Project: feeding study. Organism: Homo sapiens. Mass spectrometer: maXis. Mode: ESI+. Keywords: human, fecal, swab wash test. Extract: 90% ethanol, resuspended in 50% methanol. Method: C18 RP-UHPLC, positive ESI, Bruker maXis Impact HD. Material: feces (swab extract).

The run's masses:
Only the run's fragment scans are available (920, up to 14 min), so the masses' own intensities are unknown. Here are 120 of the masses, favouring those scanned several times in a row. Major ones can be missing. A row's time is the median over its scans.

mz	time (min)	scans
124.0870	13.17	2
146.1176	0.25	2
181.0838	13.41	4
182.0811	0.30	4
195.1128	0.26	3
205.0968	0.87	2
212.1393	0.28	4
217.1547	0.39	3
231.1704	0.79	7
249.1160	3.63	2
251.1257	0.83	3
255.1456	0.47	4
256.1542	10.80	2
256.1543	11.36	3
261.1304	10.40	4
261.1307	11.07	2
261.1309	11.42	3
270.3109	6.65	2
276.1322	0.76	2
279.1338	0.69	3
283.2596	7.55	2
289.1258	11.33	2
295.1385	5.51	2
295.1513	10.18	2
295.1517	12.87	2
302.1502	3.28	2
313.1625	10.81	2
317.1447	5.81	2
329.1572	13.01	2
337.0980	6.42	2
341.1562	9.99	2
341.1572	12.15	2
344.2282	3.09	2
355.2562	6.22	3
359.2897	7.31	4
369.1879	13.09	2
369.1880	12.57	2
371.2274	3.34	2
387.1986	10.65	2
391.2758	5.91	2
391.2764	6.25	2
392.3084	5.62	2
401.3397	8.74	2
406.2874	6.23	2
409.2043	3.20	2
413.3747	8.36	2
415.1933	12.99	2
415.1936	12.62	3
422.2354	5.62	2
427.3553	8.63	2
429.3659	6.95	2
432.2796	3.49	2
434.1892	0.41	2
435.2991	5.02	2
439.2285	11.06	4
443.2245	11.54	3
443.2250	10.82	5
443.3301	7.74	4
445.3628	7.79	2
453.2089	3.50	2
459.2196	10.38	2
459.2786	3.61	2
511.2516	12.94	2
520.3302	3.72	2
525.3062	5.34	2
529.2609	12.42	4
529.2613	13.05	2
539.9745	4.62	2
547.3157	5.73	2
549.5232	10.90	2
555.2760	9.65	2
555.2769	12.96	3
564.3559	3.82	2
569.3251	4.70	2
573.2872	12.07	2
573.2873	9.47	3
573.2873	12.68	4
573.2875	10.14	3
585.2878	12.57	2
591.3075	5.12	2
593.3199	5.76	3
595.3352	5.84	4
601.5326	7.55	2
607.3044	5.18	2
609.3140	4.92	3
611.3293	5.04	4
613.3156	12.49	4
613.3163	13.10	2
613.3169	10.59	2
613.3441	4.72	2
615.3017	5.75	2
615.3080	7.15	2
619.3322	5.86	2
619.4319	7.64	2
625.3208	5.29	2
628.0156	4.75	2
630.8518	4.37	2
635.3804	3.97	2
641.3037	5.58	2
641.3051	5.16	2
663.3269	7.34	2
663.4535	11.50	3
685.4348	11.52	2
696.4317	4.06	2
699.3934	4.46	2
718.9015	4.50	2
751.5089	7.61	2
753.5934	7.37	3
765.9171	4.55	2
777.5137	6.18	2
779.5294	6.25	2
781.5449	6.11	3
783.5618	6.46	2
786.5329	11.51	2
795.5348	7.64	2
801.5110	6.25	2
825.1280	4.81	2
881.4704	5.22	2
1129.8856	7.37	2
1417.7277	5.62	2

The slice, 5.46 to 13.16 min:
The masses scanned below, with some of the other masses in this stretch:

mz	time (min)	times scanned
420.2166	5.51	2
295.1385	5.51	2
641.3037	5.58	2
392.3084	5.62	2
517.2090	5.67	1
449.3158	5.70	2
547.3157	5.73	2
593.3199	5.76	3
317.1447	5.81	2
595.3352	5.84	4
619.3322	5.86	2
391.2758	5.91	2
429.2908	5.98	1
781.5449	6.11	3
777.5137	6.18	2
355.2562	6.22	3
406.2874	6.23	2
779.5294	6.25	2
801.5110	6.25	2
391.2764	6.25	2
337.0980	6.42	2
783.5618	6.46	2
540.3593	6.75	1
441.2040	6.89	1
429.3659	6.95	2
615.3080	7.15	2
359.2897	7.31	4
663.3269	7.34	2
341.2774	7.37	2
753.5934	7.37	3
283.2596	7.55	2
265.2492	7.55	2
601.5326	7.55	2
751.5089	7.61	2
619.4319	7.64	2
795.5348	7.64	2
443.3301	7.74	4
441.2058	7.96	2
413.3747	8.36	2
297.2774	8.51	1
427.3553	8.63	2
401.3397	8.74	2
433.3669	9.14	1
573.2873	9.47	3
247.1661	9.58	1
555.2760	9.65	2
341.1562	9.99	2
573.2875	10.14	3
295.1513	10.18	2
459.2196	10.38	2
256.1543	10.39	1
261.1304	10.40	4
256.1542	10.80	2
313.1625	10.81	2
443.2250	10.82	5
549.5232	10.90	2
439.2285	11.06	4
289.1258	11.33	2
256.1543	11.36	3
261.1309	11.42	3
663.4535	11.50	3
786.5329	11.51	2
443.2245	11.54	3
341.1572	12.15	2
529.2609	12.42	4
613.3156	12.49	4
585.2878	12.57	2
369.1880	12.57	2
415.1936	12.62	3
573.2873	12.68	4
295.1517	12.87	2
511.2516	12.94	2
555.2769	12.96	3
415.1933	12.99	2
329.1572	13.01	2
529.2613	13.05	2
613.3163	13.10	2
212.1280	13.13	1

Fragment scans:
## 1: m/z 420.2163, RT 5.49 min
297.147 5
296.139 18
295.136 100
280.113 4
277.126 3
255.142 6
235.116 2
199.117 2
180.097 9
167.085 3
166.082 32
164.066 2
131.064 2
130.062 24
Formula candidates: C18H34N3O6S+, score 0.09. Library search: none.

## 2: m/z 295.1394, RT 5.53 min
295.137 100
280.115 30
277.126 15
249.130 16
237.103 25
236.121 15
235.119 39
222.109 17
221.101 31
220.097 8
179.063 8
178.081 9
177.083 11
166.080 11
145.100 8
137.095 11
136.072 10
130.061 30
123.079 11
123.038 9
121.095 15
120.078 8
Precursor loses C2H4O2 to 235.119. Formula candidates: C12H23O8+, score 0.69. Top candidate: [M+H]+ of C12H22O8. Under C12H23O8+: fragments: 277.126 C12H21O7+, 235.119 C10H19O6+, 221.101 C9H17O6+, 145.100 C11H13+, 137.095 C9H13O+. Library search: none.

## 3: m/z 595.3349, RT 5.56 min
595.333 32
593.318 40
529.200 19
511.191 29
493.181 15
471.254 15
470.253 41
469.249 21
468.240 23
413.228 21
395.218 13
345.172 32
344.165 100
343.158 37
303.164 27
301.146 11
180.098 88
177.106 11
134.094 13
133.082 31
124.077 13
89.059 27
Small ions: 89.059 C4H9O2+. Possible markers: 89.059 (polyethylene glycol unit). No formula scored well. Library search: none.

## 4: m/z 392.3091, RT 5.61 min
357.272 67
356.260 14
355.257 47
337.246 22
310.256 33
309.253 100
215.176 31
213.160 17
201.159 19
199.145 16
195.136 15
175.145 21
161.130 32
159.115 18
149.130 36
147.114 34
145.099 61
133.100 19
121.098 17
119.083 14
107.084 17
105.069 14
Precursor loses H2O + NH3 to 357.272. No formula scored well. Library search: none.

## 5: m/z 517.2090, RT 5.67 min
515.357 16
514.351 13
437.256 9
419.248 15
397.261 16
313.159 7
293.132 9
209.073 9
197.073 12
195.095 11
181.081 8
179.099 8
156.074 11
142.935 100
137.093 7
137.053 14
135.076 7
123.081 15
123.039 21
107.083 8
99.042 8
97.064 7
No formula scored well. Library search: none.

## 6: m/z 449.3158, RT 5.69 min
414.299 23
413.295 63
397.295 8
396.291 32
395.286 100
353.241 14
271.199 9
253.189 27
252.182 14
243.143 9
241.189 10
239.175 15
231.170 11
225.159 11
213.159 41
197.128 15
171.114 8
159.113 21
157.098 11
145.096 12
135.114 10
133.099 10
Precursor loses 2 H2O to 413.295, 3 H2O to 395.286. Small ions: 145.096 C6H13N2O2+. No formula scored well. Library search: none.

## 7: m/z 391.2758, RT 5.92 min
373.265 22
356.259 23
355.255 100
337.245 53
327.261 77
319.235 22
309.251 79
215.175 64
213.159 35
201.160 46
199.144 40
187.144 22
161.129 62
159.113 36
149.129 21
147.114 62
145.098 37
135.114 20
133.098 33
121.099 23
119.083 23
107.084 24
Precursor loses H2O to 373.265, 2 H2O to 355.255, 3 H2O to 337.245, CH2O2 + H2O to 327.261. No formula scored well. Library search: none.

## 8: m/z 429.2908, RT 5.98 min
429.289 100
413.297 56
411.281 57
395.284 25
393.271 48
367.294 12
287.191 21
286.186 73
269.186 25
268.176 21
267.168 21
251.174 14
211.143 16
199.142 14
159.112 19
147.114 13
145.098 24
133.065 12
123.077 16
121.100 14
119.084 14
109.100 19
Precursor loses H2O to 411.281, 2 H2O to 393.271. No formula scored well. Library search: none.

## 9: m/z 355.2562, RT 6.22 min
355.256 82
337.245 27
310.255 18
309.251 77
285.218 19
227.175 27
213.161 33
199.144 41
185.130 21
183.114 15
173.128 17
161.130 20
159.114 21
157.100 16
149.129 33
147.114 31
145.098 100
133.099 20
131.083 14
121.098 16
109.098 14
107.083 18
Precursor loses H2O to 337.245, CH2O2 to 309.251. No formula scored well. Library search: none.

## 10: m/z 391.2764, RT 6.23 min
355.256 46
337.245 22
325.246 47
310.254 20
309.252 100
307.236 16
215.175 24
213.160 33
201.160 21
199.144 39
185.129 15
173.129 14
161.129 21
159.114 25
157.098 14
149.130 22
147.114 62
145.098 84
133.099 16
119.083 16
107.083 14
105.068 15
Precursor loses 2 H2O to 355.256, 3 H2O to 337.245. No formula scored well. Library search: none.

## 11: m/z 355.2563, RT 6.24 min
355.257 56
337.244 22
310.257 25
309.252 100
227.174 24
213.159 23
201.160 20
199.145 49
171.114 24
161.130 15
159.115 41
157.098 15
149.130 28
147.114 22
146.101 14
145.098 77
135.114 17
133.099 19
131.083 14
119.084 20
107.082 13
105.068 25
Precursor loses H2O to 337.244, CH2O2 to 309.252. Formula candidates: C19H35N2O4+, score 0.63. Top candidate: [M+H]+ of C19H34N2O4. Under C19H35N2O4+: assigned product ions: 309.252 C18H33N2O2+, 227.174 C12H23N2O2+, 213.159 C11H21N2O2+, 201.160 C10H21N2O2+, 199.145 C10H19N2O2+, 171.114 C8H15N2O2+, 157.098 C7H13N2O2+, 145.098 C6H13N2O2+, 135.114 C5H15N2O2+, 119.084 C9H11+, 107.082 C3H11N2O2+. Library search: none.

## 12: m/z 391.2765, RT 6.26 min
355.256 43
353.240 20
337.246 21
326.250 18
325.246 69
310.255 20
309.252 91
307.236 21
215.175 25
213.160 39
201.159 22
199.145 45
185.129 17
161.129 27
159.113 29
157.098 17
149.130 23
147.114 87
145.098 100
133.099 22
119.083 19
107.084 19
Precursor loses 2 H2O to 355.256, 3 H2O to 337.246. No formula scored well. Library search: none.

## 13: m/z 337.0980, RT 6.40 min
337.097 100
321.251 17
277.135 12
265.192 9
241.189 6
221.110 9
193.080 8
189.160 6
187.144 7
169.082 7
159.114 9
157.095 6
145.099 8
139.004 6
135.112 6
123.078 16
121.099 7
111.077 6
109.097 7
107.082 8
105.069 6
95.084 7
Small ions: 135.112 C5H15N2O2+, 105.069 C8H9+. No formula scored well. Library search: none.

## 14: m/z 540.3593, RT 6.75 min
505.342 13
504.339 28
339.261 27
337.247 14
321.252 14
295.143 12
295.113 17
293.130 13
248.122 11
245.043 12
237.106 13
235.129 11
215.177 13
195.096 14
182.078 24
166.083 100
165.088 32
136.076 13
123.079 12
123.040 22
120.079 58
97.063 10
Precursor loses 2 H2O to 504.339. No formula scored well. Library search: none.

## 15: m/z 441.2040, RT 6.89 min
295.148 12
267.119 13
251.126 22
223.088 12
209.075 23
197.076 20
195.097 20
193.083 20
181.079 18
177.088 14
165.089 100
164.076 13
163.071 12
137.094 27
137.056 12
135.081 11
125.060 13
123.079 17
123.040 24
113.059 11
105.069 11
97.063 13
Precursor loses C6H10O4 to 295.148. Small ions: 135.081 C9H11O+, 105.069 C8H9+. No formula scored well. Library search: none.

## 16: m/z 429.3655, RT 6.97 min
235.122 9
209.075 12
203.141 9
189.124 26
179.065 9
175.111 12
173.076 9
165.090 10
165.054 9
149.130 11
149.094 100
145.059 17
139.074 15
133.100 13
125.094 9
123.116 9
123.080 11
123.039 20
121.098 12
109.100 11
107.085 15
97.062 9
Small ions: 123.116 C9H15+. No formula scored well. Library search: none.

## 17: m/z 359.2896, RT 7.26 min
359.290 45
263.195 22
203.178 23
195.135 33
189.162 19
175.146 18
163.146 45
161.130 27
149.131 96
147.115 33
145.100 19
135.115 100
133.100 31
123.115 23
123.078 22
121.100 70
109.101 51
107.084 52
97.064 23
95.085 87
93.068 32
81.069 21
No formula scored well. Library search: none. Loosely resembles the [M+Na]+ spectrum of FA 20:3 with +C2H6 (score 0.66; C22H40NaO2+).

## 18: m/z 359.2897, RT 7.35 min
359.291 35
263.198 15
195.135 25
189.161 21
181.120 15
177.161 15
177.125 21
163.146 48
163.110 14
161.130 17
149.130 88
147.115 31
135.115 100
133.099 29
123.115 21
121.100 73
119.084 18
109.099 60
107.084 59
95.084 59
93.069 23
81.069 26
No formula scored well. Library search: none. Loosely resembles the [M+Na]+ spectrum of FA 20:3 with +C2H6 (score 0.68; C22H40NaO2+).

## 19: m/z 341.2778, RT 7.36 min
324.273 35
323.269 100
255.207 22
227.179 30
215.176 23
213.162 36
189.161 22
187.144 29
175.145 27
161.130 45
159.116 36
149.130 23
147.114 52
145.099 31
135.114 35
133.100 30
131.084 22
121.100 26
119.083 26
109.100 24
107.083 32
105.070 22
Precursor loses H2O to 323.269. Small ions: 105.070 C8H9+. No formula scored well. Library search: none.

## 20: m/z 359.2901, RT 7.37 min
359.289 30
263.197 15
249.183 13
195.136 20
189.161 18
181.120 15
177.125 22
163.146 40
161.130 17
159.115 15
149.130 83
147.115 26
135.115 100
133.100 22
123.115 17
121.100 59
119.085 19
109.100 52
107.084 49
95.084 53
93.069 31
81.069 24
No formula scored well. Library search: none. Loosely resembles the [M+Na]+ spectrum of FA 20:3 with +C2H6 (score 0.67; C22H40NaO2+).

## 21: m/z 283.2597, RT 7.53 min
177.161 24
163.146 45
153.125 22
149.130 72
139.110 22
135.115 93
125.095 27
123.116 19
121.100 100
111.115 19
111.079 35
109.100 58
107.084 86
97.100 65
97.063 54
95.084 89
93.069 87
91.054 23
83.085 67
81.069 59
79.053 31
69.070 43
Small ions: 83.085 C6H11+, 69.070 C5H9+. No formula scored well. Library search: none.

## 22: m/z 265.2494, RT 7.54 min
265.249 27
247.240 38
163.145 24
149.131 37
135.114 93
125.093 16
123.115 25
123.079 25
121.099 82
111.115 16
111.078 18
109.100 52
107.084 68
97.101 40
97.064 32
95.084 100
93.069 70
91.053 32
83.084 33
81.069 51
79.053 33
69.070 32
Precursor loses H2O to 247.240. Small ions: 111.115 C8H15+, 83.084 C6H11+. Formula candidates: C16H34NaO+, score 0.10. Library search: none.

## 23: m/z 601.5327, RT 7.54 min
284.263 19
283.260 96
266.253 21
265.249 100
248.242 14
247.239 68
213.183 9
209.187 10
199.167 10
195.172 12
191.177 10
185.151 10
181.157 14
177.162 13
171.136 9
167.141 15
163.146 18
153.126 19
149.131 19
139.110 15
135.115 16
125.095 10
No formula scored well. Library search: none.

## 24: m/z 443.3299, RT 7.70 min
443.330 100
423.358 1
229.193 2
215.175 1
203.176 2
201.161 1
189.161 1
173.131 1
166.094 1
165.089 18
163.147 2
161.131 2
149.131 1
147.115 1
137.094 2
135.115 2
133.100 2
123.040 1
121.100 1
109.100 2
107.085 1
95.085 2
Small ions: 107.085 C8H11+. No formula scored well. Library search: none.

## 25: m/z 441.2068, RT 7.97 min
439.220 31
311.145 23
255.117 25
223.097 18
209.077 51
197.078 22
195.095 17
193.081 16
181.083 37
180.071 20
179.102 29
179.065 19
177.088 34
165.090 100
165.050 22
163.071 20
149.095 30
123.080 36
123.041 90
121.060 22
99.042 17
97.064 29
Best ion formula, uncertain: C20H34NaO9+. A better scan would help confirm this. Confidence 0.72.
Assigned peaks: 97.064 C6H9O+ | 99.042 C3H8NaO2+ | 123.041 C5H8NaO2+ | 149.095 C10H13O+ | 165.090 C10H13O2+ | 177.088 C9H14NaO2+ | 181.083 C8H14NaO3+ | 197.078 C8H14NaO4+ | 209.077 C9H14NaO4+ | 223.097 C12H15O4+ | 311.145 C14H24NaO6+

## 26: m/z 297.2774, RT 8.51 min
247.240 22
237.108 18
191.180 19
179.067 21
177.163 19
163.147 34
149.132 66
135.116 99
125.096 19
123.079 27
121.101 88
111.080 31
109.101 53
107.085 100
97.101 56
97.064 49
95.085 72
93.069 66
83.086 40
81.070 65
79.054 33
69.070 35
Ion C19H37O2+, likely [M+H]+ of C19H36O2; structure open. Confidence 0.81. Likely class: Fatty Acyls.
Assigned peaks: 69.070 C5H9+ | 79.054 C6H7+ | 81.070 C6H9+ | 83.086 C6H11+ | 93.069 C7H9+ | 95.085 C7H11+ | 97.064 C6H9O+ | 97.101 C7H13+ | 107.085 C8H11+ | 109.101 C8H13+ | 111.080 C7H11O+ | 121.101 C9H13+ | 125.096 C8H13O+ | 135.116 C10H15+ | 149.132 C11H17+ | 163.147 C12H19+ | 247.240 C18H31+

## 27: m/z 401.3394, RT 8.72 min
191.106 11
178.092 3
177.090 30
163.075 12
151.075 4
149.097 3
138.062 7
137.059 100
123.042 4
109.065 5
Composition C27H45O2+; not identified further. Confidence 0.99. Likely class: Prenol lipids.
Assigned peaks: 109.065 C7H9O+ | 151.075 C9H11O2+ | 163.075 C10H11O2+ | 177.090 C11H13O2+ | 191.106 C12H15O2+

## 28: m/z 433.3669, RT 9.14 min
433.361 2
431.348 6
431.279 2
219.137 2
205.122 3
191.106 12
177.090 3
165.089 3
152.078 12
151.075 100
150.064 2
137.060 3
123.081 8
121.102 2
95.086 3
Ion C28H49O3+, likely [M+H]+ of C28H48O3; structure open. Confidence 0.93. Likely class: Prenol lipids.
Assigned peaks: 151.075 C9H11O2+ | 191.106 C12H15O2+

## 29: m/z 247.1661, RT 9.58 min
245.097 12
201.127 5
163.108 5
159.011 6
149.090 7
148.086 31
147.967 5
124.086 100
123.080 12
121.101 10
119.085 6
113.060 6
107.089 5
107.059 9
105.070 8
Composition C12H19N6+; not identified further. Confidence 0.93.
Assigned peaks: 105.070 C8H9+ | 124.086 C6H10N3+ | 148.086 C8H10N3+ (loss of C4H9N3)

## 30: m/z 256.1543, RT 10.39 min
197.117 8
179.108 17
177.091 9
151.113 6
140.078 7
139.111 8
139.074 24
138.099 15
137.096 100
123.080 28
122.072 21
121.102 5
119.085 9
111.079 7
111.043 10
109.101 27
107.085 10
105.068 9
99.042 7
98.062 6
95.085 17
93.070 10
Composition C13H22NO4+; not identified further. Confidence 0.97.
Assigned peaks: 93.070 C7H9+ | 95.085 C7H11+ | 107.085 C8H11+ | 109.101 C8H13+ | 111.043 C6H7O2+ | 111.079 C7H11O+ | 119.085 C9H11+ | 121.102 C9H13+ | 137.096 C9H13O+ | 139.074 C8H11O2+ | 139.111 C9H15O+ | 151.113 C10H15O+ | 177.091 C11H13O2+ | 197.117 C11H17O3+ (loss of C2H5NO)

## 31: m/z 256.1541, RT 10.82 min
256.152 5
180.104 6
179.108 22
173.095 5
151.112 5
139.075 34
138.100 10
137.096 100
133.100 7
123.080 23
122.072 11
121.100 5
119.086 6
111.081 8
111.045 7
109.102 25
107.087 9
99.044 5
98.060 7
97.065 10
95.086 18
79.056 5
Composition C13H22NO4+; not identified further. Confidence 0.97.
Assigned peaks: 95.086 C7H11+ | 97.065 C6H9O+ | 98.060 C5H8NO+ | 99.044 C5H7O2+ | 109.102 C8H13+ | 111.045 C6H7O2+ | 111.081 C7H11O+ | 119.086 C9H11+ | 121.100 C9H13+ | 133.100 C10H13+ | 137.096 C9H13O+ | 139.075 C8H11O2+ | 151.112 C10H15O+ | 173.095 C12H13O+ | 179.108 C11H15O2+ (loss of C2H7NO2) | 256.152 precursor

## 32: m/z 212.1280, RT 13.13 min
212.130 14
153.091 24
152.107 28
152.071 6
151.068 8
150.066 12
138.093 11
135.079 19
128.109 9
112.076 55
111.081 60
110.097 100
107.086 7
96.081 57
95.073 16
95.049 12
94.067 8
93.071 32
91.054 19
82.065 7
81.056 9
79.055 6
Composition C11H18NO3+; not identified further. Confidence 0.99.
Assigned peaks: 79.055 C6H7+ | 82.065 C5H8N+ | 91.054 C7H7+ | 93.071 C7H9+ | 95.049 C6H7O+ | 96.081 C6H10N+ | 107.086 C8H11+ | 110.097 C7H12N+ | 111.081 C7H11O+ | 112.076 C6H10NO+ | 135.079 C9H11O+ (loss of C2H7NO2) | 152.071 C8H10NO2+ (loss of C3H8O) | 152.107 C9H14NO+ (loss of C2H4O2) | 153.091 C9H13O2+ (loss of C2H5NO)

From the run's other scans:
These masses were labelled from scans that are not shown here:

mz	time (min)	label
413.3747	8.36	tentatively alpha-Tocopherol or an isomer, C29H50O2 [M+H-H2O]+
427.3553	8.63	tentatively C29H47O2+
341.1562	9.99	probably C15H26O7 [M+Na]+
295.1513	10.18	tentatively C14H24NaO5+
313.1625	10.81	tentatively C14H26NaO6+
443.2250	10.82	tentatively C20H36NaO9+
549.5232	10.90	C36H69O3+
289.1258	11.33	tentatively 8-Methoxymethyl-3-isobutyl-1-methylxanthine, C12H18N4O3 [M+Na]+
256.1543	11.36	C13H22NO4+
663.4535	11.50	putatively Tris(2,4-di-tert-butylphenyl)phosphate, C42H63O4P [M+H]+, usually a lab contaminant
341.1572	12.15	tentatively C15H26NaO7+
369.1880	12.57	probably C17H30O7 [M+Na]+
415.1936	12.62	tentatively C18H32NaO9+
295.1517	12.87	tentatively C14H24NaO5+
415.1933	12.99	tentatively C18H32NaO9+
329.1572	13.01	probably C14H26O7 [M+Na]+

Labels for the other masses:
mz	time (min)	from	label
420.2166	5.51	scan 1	unknown
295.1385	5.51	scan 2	unknown
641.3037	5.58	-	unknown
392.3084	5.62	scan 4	unknown
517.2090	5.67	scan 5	unknown
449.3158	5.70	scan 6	unknown
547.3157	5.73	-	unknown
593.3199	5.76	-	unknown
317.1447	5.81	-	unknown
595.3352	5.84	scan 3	unknown
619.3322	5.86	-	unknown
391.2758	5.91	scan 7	unknown
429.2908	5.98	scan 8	unknown
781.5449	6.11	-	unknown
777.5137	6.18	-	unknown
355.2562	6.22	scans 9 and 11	unknown
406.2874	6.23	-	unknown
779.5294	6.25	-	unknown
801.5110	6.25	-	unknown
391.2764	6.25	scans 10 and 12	unknown
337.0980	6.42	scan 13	unknown
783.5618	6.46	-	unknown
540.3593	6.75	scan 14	unknown
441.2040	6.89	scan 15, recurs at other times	unknown (perhaps background, or a peak's tail)
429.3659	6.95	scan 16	unknown
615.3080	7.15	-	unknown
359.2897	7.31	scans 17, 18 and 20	unknown
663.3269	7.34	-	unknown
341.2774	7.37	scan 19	unknown
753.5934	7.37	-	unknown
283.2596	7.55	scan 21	unknown
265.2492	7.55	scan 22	unknown
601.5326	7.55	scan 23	unknown
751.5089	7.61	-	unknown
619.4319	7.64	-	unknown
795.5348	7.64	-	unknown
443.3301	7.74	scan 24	unknown
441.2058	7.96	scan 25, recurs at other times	tentatively C20H34NaO9+ (perhaps background, or a peak's tail)
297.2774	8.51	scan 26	probably C19H36O2 [M+H]+
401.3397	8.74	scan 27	C27H45O2+
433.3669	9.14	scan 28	probably C28H48O3 [M+H]+
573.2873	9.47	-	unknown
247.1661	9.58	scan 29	C12H19N6+
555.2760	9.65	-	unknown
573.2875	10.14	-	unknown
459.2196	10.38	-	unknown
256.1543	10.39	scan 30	C13H22NO4+
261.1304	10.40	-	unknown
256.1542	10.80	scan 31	C13H22NO4+
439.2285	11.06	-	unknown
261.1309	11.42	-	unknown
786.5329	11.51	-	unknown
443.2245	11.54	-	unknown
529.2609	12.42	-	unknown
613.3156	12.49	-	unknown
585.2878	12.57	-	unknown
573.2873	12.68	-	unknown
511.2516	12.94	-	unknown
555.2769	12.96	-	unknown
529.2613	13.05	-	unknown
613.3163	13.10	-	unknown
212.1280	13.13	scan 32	C11H18NO3+